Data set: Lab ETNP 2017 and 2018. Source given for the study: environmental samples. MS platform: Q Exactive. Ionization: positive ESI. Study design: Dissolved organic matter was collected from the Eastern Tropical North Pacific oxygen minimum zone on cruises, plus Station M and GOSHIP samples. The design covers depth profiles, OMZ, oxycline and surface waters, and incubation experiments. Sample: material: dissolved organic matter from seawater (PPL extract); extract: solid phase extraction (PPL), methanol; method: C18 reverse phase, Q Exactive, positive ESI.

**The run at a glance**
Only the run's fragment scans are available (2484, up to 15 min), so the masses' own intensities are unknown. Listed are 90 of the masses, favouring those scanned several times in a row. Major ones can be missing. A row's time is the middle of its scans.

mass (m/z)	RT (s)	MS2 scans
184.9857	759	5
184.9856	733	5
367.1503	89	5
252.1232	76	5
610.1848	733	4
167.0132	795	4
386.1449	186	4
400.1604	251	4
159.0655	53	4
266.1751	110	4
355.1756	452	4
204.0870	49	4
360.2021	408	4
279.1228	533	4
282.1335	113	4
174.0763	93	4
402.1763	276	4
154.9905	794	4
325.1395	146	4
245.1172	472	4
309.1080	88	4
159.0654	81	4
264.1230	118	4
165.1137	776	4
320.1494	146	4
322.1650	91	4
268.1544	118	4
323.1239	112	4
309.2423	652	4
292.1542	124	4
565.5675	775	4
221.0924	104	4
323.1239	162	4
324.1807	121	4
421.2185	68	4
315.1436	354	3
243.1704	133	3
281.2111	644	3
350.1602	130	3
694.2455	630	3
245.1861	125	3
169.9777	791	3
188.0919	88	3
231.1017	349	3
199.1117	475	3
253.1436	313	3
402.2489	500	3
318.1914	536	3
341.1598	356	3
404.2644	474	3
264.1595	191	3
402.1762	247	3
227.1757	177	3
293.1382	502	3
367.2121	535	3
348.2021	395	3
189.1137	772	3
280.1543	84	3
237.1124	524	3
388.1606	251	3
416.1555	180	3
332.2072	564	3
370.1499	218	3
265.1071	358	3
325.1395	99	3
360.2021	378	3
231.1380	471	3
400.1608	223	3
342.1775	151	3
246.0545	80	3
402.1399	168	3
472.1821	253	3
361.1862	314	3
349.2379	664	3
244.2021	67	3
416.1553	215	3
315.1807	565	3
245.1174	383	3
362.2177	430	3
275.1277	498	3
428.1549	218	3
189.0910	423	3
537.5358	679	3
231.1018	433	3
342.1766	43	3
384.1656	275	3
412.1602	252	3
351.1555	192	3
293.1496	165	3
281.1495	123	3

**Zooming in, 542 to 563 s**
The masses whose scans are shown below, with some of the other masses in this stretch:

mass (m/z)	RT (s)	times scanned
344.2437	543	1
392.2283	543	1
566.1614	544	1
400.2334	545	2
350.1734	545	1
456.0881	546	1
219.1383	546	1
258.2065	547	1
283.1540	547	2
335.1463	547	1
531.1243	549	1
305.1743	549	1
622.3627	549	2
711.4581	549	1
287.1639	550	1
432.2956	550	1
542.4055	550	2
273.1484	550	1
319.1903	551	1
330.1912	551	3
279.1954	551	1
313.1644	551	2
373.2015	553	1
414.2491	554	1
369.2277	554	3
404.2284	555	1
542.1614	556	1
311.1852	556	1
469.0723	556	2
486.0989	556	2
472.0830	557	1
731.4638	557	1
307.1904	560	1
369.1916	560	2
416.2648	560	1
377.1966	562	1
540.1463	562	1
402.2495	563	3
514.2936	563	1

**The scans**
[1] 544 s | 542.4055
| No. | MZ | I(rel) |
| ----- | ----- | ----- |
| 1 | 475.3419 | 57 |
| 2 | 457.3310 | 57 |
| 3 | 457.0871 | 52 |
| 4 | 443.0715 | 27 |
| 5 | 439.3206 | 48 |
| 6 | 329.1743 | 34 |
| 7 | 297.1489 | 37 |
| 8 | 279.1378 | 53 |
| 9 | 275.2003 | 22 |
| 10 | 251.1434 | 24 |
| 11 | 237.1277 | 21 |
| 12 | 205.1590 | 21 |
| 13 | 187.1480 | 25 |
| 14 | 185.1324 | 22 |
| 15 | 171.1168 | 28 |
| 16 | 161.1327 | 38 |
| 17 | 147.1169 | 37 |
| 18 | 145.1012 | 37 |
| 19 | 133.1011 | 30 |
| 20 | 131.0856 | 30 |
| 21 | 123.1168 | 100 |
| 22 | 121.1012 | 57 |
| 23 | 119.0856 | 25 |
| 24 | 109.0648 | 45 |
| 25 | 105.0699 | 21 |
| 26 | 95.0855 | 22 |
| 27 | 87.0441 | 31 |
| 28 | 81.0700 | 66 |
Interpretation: C30H56NO7+; most likely C30H52O7 as [M+NH4]+. No structure assigned.
Fragment ions:
- 81.0700: C6H9+
- 87.0441: C4H7O2+
- 95.0855: C7H11+
- 105.0699: C8H9+
- 109.0648: C7H9O+
- 119.0856: C9H11+
- 121.1012: C9H13+
- 123.1168: C9H15+
- 131.0856: C10H11+
- 133.1011: C10H13+
- 145.1012: C11H13+
- 147.1169: C11H15+
- 161.1327: C12H17+
- 171.1168: C13H15+
- 185.1324: C14H17+
- 187.1480: C14H19+
- 205.1590: C14H21O+
- 237.1277: C17H17O+
- 251.1434: C18H19O+
- 275.2003: C18H27O2+
- 279.1378: C19H19O2+
- 297.1489: C19H21O3+
- 439.3206: C29H43O3+
- 457.3310: C29H45O4+
- 475.3419: C29H47O5+
Possible structures for C30H52O7 [M+NH4]+ (probability):
- 0.13 Cubensic acid, CCC(C)CC(C=C(C)C(O)C(C)C=CC(O)C(C)C=CC(O)C(C)C=C(C)C(O)C(C)C(=O)O)CO
- 0.87 none of these

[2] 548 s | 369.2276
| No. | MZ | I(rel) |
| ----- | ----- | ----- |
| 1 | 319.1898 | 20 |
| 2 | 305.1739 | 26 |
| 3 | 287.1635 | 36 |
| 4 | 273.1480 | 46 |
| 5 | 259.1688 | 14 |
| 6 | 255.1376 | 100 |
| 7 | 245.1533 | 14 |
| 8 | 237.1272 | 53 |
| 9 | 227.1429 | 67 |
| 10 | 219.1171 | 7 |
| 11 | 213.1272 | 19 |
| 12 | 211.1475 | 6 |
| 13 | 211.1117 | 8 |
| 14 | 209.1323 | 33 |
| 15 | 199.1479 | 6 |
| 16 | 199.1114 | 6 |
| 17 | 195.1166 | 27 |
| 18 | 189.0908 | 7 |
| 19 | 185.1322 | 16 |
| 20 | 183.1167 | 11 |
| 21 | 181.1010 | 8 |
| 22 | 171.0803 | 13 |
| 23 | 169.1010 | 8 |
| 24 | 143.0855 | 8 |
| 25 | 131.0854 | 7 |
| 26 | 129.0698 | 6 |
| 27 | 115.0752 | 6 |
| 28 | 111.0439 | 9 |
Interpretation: C20H33O6+; most likely C20H32O6 as [M+H]+. No structure assigned.
Fragment ions:
- 111.0439: C6H7O2+
- 115.0752: C6H11O2+
- 129.0698: C10H9+
- 131.0854: C10H11+
- 143.0855: C11H11+
- 169.1010: C13H13+
- 171.0803: C12H11O+
- 181.1010: C14H13+
- 183.1167: C14H15+
- 185.1322: C14H17+
- 189.0908: C12H13O2+
- 195.1166: C15H15+
- 199.1114: C14H15O+
- 199.1479: C15H19+
- 237.1272: C17H17O+
- 255.1376: C17H19O2+
- 259.1688: C17H23O2+
- 273.1480: C17H21O3+
- 287.1635: C18H23O3+
- 305.1739: C18H25O4+
- 319.1898: C19H27O4+

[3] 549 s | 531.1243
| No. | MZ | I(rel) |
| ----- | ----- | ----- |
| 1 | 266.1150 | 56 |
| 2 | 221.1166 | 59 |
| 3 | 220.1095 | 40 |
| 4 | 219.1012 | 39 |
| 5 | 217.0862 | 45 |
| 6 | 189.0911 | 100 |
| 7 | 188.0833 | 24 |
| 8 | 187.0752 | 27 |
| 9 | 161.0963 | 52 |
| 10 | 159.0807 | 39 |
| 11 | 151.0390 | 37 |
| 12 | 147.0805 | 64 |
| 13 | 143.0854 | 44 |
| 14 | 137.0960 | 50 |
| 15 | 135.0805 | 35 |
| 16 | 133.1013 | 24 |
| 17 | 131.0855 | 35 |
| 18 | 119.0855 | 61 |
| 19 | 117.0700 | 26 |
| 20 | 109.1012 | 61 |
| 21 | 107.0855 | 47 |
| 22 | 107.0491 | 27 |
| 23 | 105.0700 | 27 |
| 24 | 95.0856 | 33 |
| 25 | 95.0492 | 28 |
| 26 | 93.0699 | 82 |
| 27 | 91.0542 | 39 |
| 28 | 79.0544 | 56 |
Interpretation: Formula candidates: C24H23N2O12+ 0.11. By mass alone: 143.0854 C11H11+, 137.0960 C9H13O+, 135.0805 C9H11O+, 133.1013 C10H13+, 131.0855 C10H11+, 119.0855 C9H11+, 117.0700 C9H9+, 109.1012 C8H13+, 107.0855 C8H11+, 107.0491 C7H7O+, 105.0700 C8H9+, 95.0856 C7H11+, 95.0492 C6H7O+, 93.0699 C7H9+, 91.0542 C7H7+, 79.0544 C6H7+. Possible markers: 91.0542 (benzyl or tropylium).

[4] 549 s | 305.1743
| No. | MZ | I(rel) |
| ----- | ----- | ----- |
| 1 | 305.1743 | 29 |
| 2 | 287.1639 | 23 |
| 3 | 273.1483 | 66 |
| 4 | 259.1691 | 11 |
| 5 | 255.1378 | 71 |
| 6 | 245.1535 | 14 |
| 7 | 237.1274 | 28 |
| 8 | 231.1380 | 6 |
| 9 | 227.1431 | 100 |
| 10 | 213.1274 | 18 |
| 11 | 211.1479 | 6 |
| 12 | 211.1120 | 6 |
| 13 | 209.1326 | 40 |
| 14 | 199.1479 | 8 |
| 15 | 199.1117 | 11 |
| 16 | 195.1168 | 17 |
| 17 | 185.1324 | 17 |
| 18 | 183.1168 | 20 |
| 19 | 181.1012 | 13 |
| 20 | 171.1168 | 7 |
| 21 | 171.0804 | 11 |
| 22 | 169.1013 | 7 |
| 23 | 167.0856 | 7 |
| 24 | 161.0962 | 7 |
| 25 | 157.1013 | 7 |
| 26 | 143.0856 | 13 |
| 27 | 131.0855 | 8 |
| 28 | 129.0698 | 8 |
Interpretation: The ion is C18H25O4+.
Fragment ions:
- 129.0698: C10H9+
- 131.0855: C10H11+
- 143.0856: C11H11+
- 157.1013: C12H13+
- 161.0962: C11H13O+
- 167.0856: C13H11+
- 169.1013: C13H13+
- 171.0804: C12H11O+
- 171.1168: C13H15+
- 183.1168: C14H15+
- 185.1324: C14H17+
- 195.1168: C15H15+
- 199.1117: C14H15O+
- 199.1479: C15H19+
- 209.1326: C16H17+
- 211.1120: C15H15O+
- 211.1479: C16H19+
- 213.1274: C15H17O+
- 227.1431: C16H19O+
- 231.1380: C15H19O2+
- 237.1274: C17H17O+
- 245.1535: C16H21O2+
- 255.1378: C17H19O2+
- 259.1691: C17H23O2+
- 273.1483: C17H21O3+
- 287.1639: C18H23O3+
- 305.1743: C18H25O4+ (precursor)

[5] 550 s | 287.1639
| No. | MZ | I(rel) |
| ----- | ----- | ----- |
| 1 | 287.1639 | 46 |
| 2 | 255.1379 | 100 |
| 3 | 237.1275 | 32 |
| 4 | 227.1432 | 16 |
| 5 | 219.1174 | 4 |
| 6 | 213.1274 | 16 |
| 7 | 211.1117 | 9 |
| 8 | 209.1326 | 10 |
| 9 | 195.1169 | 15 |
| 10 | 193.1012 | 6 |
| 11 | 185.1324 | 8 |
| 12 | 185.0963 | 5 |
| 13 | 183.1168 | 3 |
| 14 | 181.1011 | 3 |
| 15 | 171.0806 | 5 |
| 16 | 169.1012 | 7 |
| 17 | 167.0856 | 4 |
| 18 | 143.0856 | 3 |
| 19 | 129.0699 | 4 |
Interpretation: The ion is C18H23O3+.
Fragment ions:
- 167.0856: C13H11+
- 169.1012: C13H13+
- 171.0806: C12H11O+
- 185.0963: C13H13O+
- 185.1324: C14H17+
- 193.1012: C15H13+
- 195.1169: C15H15+
- 209.1326: C16H17+
- 211.1117: C15H15O+
- 213.1274: C15H17O+
- 227.1432: C16H19O+
- 237.1275: C17H17O+
- 255.1379: C17H19O2+
- 287.1639: C18H23O3+ (precursor)

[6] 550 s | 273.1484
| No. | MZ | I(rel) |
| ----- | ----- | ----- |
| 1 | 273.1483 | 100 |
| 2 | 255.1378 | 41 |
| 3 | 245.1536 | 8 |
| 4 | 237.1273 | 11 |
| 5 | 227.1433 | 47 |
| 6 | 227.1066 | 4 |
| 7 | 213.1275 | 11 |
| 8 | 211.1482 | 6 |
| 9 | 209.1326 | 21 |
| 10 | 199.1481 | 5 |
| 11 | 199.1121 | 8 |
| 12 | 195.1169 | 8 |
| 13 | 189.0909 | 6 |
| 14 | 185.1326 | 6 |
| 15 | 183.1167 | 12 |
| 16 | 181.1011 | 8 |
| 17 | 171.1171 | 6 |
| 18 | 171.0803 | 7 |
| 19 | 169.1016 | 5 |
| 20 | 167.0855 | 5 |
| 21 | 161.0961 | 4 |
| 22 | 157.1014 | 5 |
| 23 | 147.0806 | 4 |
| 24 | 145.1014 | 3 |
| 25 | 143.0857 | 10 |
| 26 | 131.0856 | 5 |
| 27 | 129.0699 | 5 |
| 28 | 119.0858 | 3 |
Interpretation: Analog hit: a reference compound | C=C1C(=O)OC2C1CCC(C)C(CCC(=O)O)C2(C)O | [M+H-2H2O]+ | delta +26.0157 | +C2H2. (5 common, 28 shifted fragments) That gives C17H21O3+. Reads as C2H2 more (two carbons and a double bond). Treat the relationship as a lead only.
Fragment ions:
- 119.0858: C9H11+
- 129.0699: C10H9+
- 131.0856: C10H11+
- 143.0857: C11H11+
- 145.1014: C11H13+
- 147.0806: C10H11O+
- 157.1014: C12H13+
- 167.0855: C13H11+
- 169.1016: C13H13+
- 171.0803: C12H11O+
- 171.1171: C13H15+
- 181.1011: C14H13+
- 183.1167: C14H15+
- 185.1326: C14H17+
- 189.0909: C12H13O2+
- 195.1169: C15H15+
- 199.1121: C14H15O+
- 199.1481: C15H19+
- 209.1326: C16H17+
- 213.1275: C15H17O+
- 227.1433: C16H19O+
- 237.1273: C17H17O+
- 245.1536: C16H21O2+
- 255.1378: C17H19O2+
- 273.1483: C17H21O3+ (precursor)

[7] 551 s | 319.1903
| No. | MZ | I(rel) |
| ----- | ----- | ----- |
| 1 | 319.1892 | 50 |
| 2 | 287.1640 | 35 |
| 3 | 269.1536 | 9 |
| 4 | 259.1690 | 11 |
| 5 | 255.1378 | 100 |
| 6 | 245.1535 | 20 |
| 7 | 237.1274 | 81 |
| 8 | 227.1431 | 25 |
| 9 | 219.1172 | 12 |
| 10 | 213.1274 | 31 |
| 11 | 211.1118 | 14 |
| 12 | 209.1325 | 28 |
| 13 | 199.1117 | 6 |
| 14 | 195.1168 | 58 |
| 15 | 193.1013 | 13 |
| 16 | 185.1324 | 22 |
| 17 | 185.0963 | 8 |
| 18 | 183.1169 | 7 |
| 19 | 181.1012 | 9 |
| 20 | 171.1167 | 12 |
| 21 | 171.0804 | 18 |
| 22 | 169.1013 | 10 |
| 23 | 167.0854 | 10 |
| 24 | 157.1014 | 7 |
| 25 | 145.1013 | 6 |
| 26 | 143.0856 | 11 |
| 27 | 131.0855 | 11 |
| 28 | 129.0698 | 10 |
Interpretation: The ion is C19H27O4+.
Fragment ions:
- 129.0698: C10H9+
- 131.0855: C10H11+
- 143.0856: C11H11+
- 145.1013: C11H13+
- 157.1014: C12H13+
- 167.0854: C13H11+
- 169.1013: C13H13+
- 171.0804: C12H11O+
- 171.1167: C13H15+
- 183.1169: C14H15+
- 185.0963: C13H13O+
- 185.1324: C14H17+
- 199.1117: C14H15O+
- 209.1325: C16H17+
- 213.1274: C15H17O+
- 219.1172: C17H15+
- 227.1431: C16H19O+
- 237.1274: C17H17O+
- 245.1535: C16H21O2+
- 255.1378: C17H19O2+
- 259.1690: C17H23O2+
- 269.1536: C18H21O2+
- 287.1640: C18H23O3+
- 319.1892: C19H27O4+ (precursor)

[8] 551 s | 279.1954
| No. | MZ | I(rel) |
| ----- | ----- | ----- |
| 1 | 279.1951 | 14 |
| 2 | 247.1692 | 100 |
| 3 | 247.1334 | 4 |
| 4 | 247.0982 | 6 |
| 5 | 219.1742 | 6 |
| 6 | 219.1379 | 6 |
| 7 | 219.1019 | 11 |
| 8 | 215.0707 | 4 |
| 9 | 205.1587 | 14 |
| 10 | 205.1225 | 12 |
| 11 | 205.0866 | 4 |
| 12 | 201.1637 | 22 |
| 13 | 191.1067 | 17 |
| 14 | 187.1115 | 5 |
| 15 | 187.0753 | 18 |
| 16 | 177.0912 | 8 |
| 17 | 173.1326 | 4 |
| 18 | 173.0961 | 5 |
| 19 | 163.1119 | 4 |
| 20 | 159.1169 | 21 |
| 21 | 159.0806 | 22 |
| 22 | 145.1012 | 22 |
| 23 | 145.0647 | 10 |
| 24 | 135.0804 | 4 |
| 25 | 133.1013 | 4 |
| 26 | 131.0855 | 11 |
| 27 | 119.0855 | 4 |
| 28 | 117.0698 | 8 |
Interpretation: The ion is C17H27O3+.
Fragment ions:
- 117.0698: C9H9+
- 119.0855: C9H11+
- 131.0855: C10H11+
- 135.0804: C9H11O+
- 145.0647: C10H9O+
- 145.1012: C11H13+
- 159.1169: C12H15+
- 163.1119: C11H15O+
- 173.1326: C13H17+
- 177.0912: C11H13O2+
- 191.1067: C12H15O2+
- 201.1637: C15H21+
- 205.1225: C13H17O2+
- 205.1587: C14H21O+
- 219.1379: C14H19O2+
- 219.1742: C15H23O+
- 247.1692: C16H23O2+
- 279.1951: C17H27O3+ (precursor)

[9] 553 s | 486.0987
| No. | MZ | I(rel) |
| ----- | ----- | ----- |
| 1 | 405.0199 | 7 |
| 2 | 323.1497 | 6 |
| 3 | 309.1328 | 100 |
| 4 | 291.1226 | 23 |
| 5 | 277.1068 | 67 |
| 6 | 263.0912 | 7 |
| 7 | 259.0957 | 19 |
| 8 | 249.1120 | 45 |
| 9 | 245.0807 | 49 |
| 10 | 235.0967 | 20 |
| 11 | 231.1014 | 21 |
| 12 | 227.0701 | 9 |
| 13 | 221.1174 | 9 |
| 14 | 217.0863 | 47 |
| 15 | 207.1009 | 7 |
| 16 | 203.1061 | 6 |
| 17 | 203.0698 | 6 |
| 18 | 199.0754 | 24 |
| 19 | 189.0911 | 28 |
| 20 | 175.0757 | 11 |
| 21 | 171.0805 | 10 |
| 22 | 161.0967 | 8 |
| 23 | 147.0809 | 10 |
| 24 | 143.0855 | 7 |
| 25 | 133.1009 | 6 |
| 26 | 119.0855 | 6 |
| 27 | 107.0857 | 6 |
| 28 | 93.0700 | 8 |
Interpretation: By mass alone: 143.0855 C11H11+, 133.1009 C10H13+, 119.0855 C9H11+, 107.0857 C8H11+, 93.0700 C7H9+.

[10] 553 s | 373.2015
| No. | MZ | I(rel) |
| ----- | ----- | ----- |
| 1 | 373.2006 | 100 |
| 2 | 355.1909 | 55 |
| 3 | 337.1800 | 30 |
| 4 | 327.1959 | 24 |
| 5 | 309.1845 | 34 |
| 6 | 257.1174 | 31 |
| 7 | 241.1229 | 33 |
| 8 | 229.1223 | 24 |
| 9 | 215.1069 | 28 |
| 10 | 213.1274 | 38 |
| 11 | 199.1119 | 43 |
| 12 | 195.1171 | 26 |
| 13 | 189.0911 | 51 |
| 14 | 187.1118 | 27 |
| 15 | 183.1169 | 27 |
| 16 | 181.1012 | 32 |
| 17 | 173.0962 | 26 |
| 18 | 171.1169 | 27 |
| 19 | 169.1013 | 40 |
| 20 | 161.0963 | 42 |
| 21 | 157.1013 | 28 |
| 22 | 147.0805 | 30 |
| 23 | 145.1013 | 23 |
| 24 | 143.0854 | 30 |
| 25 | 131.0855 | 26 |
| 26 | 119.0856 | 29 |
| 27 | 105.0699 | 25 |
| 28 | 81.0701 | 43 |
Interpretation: The ion is C22H29O5+.
Fragment ions:
- 81.0701: C6H9+
- 105.0699: C8H9+
- 119.0856: C9H11+
- 131.0855: C10H11+
- 143.0854: C11H11+
- 145.1013: C11H13+
- 147.0805: C10H11O+
- 157.1013: C12H13+
- 161.0963: C11H13O+
- 169.1013: C13H13+
- 171.1169: C13H15+
- 173.0962: C12H13O+
- 181.1012: C14H13+
- 183.1169: C14H15+
- 187.1118: C13H15O+
- 189.0911: C12H13O2+
- 195.1171: C15H15+
- 199.1119: C14H15O+
- 213.1274: C15H17O+
- 215.1069: C14H15O2+
- 229.1223: C15H17O2+
- 241.1229: C16H17O2+
- 257.1174: C16H17O3+
- 309.1845: C21H25O2+
- 327.1959: C21H27O3+
- 337.1800: C22H25O3+
- 355.1909: C22H27O4+
- 373.2006: C22H29O5+ (precursor)

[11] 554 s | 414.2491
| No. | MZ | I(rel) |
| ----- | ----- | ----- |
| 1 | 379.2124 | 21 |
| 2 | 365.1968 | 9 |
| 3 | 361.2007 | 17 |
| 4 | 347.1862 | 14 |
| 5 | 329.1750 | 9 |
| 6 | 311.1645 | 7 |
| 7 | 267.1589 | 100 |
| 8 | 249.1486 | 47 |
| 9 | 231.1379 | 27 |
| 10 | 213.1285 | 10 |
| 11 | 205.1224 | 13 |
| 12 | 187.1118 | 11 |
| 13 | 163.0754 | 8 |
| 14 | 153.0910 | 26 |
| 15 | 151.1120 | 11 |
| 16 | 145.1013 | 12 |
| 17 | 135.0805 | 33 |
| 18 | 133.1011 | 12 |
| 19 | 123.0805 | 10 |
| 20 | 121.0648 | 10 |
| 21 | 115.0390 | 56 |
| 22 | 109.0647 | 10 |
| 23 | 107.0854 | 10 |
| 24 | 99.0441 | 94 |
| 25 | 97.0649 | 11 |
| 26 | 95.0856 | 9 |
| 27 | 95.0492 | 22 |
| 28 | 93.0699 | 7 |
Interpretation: Best ion formula, uncertain: C21H36NO7+.
Fragment ions:
- 93.0699: C7H9+
- 95.0492: C6H7O+
- 95.0856: C7H11+
- 97.0649: C6H9O+
- 99.0441: C5H7O2+
- 107.0854: C8H11+
- 109.0647: C7H9O+
- 115.0390: C5H7O3+
- 121.0648: C8H9O+
- 123.0805: C8H11O+
- 133.1011: C10H13+
- 135.0805: C9H11O+
- 145.1013: C11H13+
- 151.1120: C10H15O+
- 153.0910: C9H13O2+
- 163.0754: C10H11O2+
- 187.1118: C13H15O+
- 205.1224: C13H17O2+
- 249.1486: C15H21O3+
- 267.1589: C15H23O4+
- 311.1645: C20H23O3+
- 329.1750: C20H25O4+
- 347.1862: C20H27O5+
- 361.2007: C21H29O5+
- 365.1968: C20H29O6+
- 379.2124: C21H31O6+

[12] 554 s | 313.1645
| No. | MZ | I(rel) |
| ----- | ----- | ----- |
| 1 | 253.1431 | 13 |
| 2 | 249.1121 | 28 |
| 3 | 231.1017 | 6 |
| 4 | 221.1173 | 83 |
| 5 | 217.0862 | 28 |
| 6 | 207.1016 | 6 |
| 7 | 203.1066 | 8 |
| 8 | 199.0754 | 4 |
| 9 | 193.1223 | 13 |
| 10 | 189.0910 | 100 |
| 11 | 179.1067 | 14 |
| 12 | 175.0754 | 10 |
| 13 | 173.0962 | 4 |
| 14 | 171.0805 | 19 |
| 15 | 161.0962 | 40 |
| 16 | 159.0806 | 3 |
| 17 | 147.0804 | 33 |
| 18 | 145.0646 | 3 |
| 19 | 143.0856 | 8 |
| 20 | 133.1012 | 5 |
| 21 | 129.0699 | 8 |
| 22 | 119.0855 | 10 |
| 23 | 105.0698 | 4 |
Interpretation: C16H25O6+; most likely C16H24O6 as [M+H]+. No structure assigned.
Fragment ions:
- 105.0698: C8H9+
- 119.0855: C9H11+
- 129.0699: C10H9+
- 133.1012: C10H13+
- 143.0856: C11H11+
- 147.0804: C10H11O+
- 161.0962: C11H13O+
- 171.0805: C12H11O+
- 179.1067: C11H15O2+
- 193.1223: C12H17O2+
- 203.1066: C13H15O2+
- 207.1016: C12H15O3+
- 217.0862: C13H13O3+
- 221.1173: C13H17O3+
- 231.1017: C14H15O3+
- 249.1121: C14H17O4+
- 253.1431: C14H21O4+

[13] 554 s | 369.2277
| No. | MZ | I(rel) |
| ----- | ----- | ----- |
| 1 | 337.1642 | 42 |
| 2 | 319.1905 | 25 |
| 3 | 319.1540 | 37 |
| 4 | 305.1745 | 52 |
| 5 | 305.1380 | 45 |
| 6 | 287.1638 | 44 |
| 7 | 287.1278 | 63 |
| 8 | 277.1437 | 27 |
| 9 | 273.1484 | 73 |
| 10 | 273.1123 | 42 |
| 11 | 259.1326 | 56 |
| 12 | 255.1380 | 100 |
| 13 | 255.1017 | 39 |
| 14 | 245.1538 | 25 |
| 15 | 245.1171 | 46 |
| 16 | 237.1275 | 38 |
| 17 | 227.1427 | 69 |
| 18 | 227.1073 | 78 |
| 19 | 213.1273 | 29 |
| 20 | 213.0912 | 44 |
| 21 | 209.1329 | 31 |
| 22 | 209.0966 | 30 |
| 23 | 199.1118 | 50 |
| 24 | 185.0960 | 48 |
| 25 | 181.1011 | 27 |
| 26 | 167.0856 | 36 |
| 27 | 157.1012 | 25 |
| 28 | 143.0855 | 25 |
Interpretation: C20H33O6+; most likely C20H32O6 as [M+H]+. No structure assigned. Some main peaks are unassigned, so the spectrum may be mixed.

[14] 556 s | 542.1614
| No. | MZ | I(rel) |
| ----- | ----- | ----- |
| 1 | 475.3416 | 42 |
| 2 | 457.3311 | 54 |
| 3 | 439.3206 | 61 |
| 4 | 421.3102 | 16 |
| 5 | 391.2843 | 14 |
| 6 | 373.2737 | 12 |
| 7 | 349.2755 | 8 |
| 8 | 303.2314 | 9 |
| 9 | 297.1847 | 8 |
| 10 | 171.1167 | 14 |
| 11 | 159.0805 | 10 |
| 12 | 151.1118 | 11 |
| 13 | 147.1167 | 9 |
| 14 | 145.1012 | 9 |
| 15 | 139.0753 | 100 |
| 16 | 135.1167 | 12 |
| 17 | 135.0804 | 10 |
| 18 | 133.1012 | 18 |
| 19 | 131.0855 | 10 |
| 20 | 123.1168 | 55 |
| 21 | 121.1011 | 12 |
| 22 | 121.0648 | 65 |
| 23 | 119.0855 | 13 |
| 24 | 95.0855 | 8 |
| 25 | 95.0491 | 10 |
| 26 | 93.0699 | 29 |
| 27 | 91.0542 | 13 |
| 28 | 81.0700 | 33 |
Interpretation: By mass alone: 171.1167 C13H15+, 151.1118 C10H15O+, 147.1167 C11H15+, 145.1012 C11H13+, 135.1167 C10H15+, 135.0804 C9H11O+, 133.1012 C10H13+, 131.0855 C10H11+, 123.1168 C9H15+, 121.1011 C9H13+, 121.0648 C8H9O+, 119.0855 C9H11+, 95.0855 C7H11+, 95.0491 C6H7O+, 93.0699 C7H9+, 91.0542 C7H7+, 81.0700 C6H9+.

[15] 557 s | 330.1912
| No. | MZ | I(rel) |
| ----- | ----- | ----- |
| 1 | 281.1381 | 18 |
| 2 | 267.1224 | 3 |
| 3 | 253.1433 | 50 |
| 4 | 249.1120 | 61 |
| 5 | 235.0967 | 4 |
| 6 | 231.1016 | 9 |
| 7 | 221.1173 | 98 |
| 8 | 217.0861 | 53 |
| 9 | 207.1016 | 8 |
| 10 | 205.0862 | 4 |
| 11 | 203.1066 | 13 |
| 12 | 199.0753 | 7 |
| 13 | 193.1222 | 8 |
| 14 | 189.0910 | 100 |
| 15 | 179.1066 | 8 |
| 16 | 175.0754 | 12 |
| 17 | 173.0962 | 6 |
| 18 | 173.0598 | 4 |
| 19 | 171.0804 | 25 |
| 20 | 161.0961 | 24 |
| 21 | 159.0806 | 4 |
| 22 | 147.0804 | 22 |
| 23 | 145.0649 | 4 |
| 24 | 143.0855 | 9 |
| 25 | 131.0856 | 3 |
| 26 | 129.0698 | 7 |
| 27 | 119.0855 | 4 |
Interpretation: C16H28NO6+; most likely C16H24O6 as [M+NH4]+. No structure assigned.
Fragment ions:
- 129.0698: C10H9+
- 143.0855: C11H11+
- 147.0804: C10H11O+
- 159.0806: C11H11O+
- 161.0961: C11H13O+
- 171.0804: C12H11O+
- 173.0962: C12H13O+
- 175.0754: C11H11O2+
- 179.1066: C11H15O2+
- 193.1222: C12H17O2+
- 199.0753: C13H11O2+
- 203.1066: C13H15O2+
- 217.0861: C13H13O3+
- 221.1173: C13H17O3+
- 231.1016: C14H15O3+
- 249.1120: C14H17O4+
- 253.1433: C14H21O4+
- 281.1381: C15H21O5+

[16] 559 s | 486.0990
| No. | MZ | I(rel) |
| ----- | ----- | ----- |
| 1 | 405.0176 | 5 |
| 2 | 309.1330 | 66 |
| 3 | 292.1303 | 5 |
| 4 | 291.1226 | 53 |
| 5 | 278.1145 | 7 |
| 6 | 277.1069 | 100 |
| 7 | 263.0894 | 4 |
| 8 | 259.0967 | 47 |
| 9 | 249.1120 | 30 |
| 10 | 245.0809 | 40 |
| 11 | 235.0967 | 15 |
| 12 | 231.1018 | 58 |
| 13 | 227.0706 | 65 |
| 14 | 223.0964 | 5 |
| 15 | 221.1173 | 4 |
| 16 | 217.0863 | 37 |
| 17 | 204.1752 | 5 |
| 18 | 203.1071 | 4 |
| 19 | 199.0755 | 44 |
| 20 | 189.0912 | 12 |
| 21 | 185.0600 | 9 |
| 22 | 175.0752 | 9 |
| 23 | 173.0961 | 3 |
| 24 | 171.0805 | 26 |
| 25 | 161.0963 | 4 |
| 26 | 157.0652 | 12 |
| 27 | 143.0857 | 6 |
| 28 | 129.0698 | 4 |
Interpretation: Formula candidates: C14H26NNaO14P+ 0.16. By mass alone: 143.0857 C11H11+.

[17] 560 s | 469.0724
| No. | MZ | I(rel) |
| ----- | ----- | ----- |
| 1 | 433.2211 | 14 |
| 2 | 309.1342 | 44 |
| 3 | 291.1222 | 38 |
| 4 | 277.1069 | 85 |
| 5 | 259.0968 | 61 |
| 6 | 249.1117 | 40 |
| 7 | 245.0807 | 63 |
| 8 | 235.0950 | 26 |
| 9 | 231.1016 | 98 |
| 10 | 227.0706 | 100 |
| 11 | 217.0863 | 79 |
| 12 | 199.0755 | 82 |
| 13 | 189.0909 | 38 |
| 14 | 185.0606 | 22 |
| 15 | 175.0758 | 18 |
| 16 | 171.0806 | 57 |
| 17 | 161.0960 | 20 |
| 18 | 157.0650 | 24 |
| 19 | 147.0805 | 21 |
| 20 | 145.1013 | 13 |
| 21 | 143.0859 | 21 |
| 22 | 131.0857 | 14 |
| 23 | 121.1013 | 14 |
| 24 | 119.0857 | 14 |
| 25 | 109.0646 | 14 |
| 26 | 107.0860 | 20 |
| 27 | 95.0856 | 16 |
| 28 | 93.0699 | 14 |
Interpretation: Best ion formula, uncertain: C21H22ClO8S+.
Fragment ions:
- 93.0699: C7H9+
- 95.0856: C7H11+
- 107.0860: C8H11+
- 109.0646: C7H9O+
- 119.0857: C9H11+
- 121.1013: C9H13+
- 131.0857: C10H11+
- 143.0859: C11H11+
- 145.1013: C11H13+
- 147.0805: C10H11O+
- 157.0650: C11H9O+
- 161.0960: C11H13O+
- 171.0806: C12H11O+
- 175.0758: C11H11O2+
- 185.0606: C12H9O2+
- 189.0909: C12H13O2+
- 199.0755: C13H11O2+
- 217.0863: C13H13O3+
- 227.0706: C14H11O3+
- 231.1016: C14H15O3+
- 245.0807: C14H13O4+
- 249.1117: C14H17O4+
- 259.0968: C15H15O4+
- 277.1069: C15H17O5+
- 291.1222: C16H19O5+

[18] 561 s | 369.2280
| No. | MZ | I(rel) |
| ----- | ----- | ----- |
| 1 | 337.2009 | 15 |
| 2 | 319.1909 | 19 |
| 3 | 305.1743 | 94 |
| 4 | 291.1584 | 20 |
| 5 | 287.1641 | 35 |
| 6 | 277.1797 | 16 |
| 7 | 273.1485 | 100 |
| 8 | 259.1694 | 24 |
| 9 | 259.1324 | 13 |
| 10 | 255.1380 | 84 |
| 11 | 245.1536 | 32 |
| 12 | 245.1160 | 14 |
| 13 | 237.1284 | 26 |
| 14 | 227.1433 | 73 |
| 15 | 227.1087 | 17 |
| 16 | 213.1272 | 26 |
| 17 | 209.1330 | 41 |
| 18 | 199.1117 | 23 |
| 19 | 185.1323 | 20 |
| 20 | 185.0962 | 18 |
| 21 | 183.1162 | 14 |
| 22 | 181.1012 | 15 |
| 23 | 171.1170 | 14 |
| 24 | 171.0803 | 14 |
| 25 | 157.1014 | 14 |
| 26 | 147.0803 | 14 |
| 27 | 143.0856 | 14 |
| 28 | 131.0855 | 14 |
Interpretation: C20H33O6+; most likely C20H32O6 as [M+H]+. No structure assigned.
Fragment ions:
- 131.0855: C10H11+
- 143.0856: C11H11+
- 147.0803: C10H11O+
- 157.1014: C12H13+
- 171.0803: C12H11O+
- 171.1170: C13H15+
- 181.1012: C14H13+
- 183.1162: C14H15+
- 185.0962: C13H13O+
- 185.1323: C14H17+
- 199.1117: C14H15O+
- 237.1284: C17H17O+
- 255.1380: C17H19O2+
- 259.1694: C17H23O2+
- 273.1485: C17H21O3+
- 277.1797: C17H25O3+
- 287.1641: C18H23O3+
- 291.1584: C17H23O4+
- 305.1743: C18H25O4+
- 319.1909: C19H27O4+
- 337.2009: C19H29O5+

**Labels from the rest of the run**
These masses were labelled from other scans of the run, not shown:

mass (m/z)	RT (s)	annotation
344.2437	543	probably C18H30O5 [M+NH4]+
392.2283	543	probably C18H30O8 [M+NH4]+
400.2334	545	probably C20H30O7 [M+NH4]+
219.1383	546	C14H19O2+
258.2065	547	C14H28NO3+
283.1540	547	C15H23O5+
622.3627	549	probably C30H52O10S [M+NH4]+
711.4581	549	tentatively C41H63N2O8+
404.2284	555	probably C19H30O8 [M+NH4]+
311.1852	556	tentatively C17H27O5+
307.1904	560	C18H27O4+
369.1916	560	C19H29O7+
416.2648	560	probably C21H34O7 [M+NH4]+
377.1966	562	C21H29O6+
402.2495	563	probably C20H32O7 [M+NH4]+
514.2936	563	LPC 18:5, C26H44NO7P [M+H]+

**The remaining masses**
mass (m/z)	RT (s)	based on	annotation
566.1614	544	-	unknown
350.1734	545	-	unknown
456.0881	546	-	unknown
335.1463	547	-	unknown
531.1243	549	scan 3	unknown
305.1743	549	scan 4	C18H25O4+
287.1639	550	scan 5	C18H23O3+
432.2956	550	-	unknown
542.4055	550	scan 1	probably C30H52O7 [M+NH4]+
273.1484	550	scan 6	C17H21O3+
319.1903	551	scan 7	C19H27O4+
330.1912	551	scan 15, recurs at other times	probably C16H24O6 [M+NH4]+ (perhaps background, or a peak's tail)
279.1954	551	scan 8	C17H27O3+
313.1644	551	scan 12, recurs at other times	probably C16H24O6 [M+H]+ (perhaps background, or a peak's tail)
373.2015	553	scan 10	C22H29O5+
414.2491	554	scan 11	tentatively C21H36NO7+
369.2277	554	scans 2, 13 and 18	probably C20H32O6 [M+H]+
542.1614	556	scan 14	unknown
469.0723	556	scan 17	tentatively C21H22ClO8S+
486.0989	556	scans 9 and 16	unknown
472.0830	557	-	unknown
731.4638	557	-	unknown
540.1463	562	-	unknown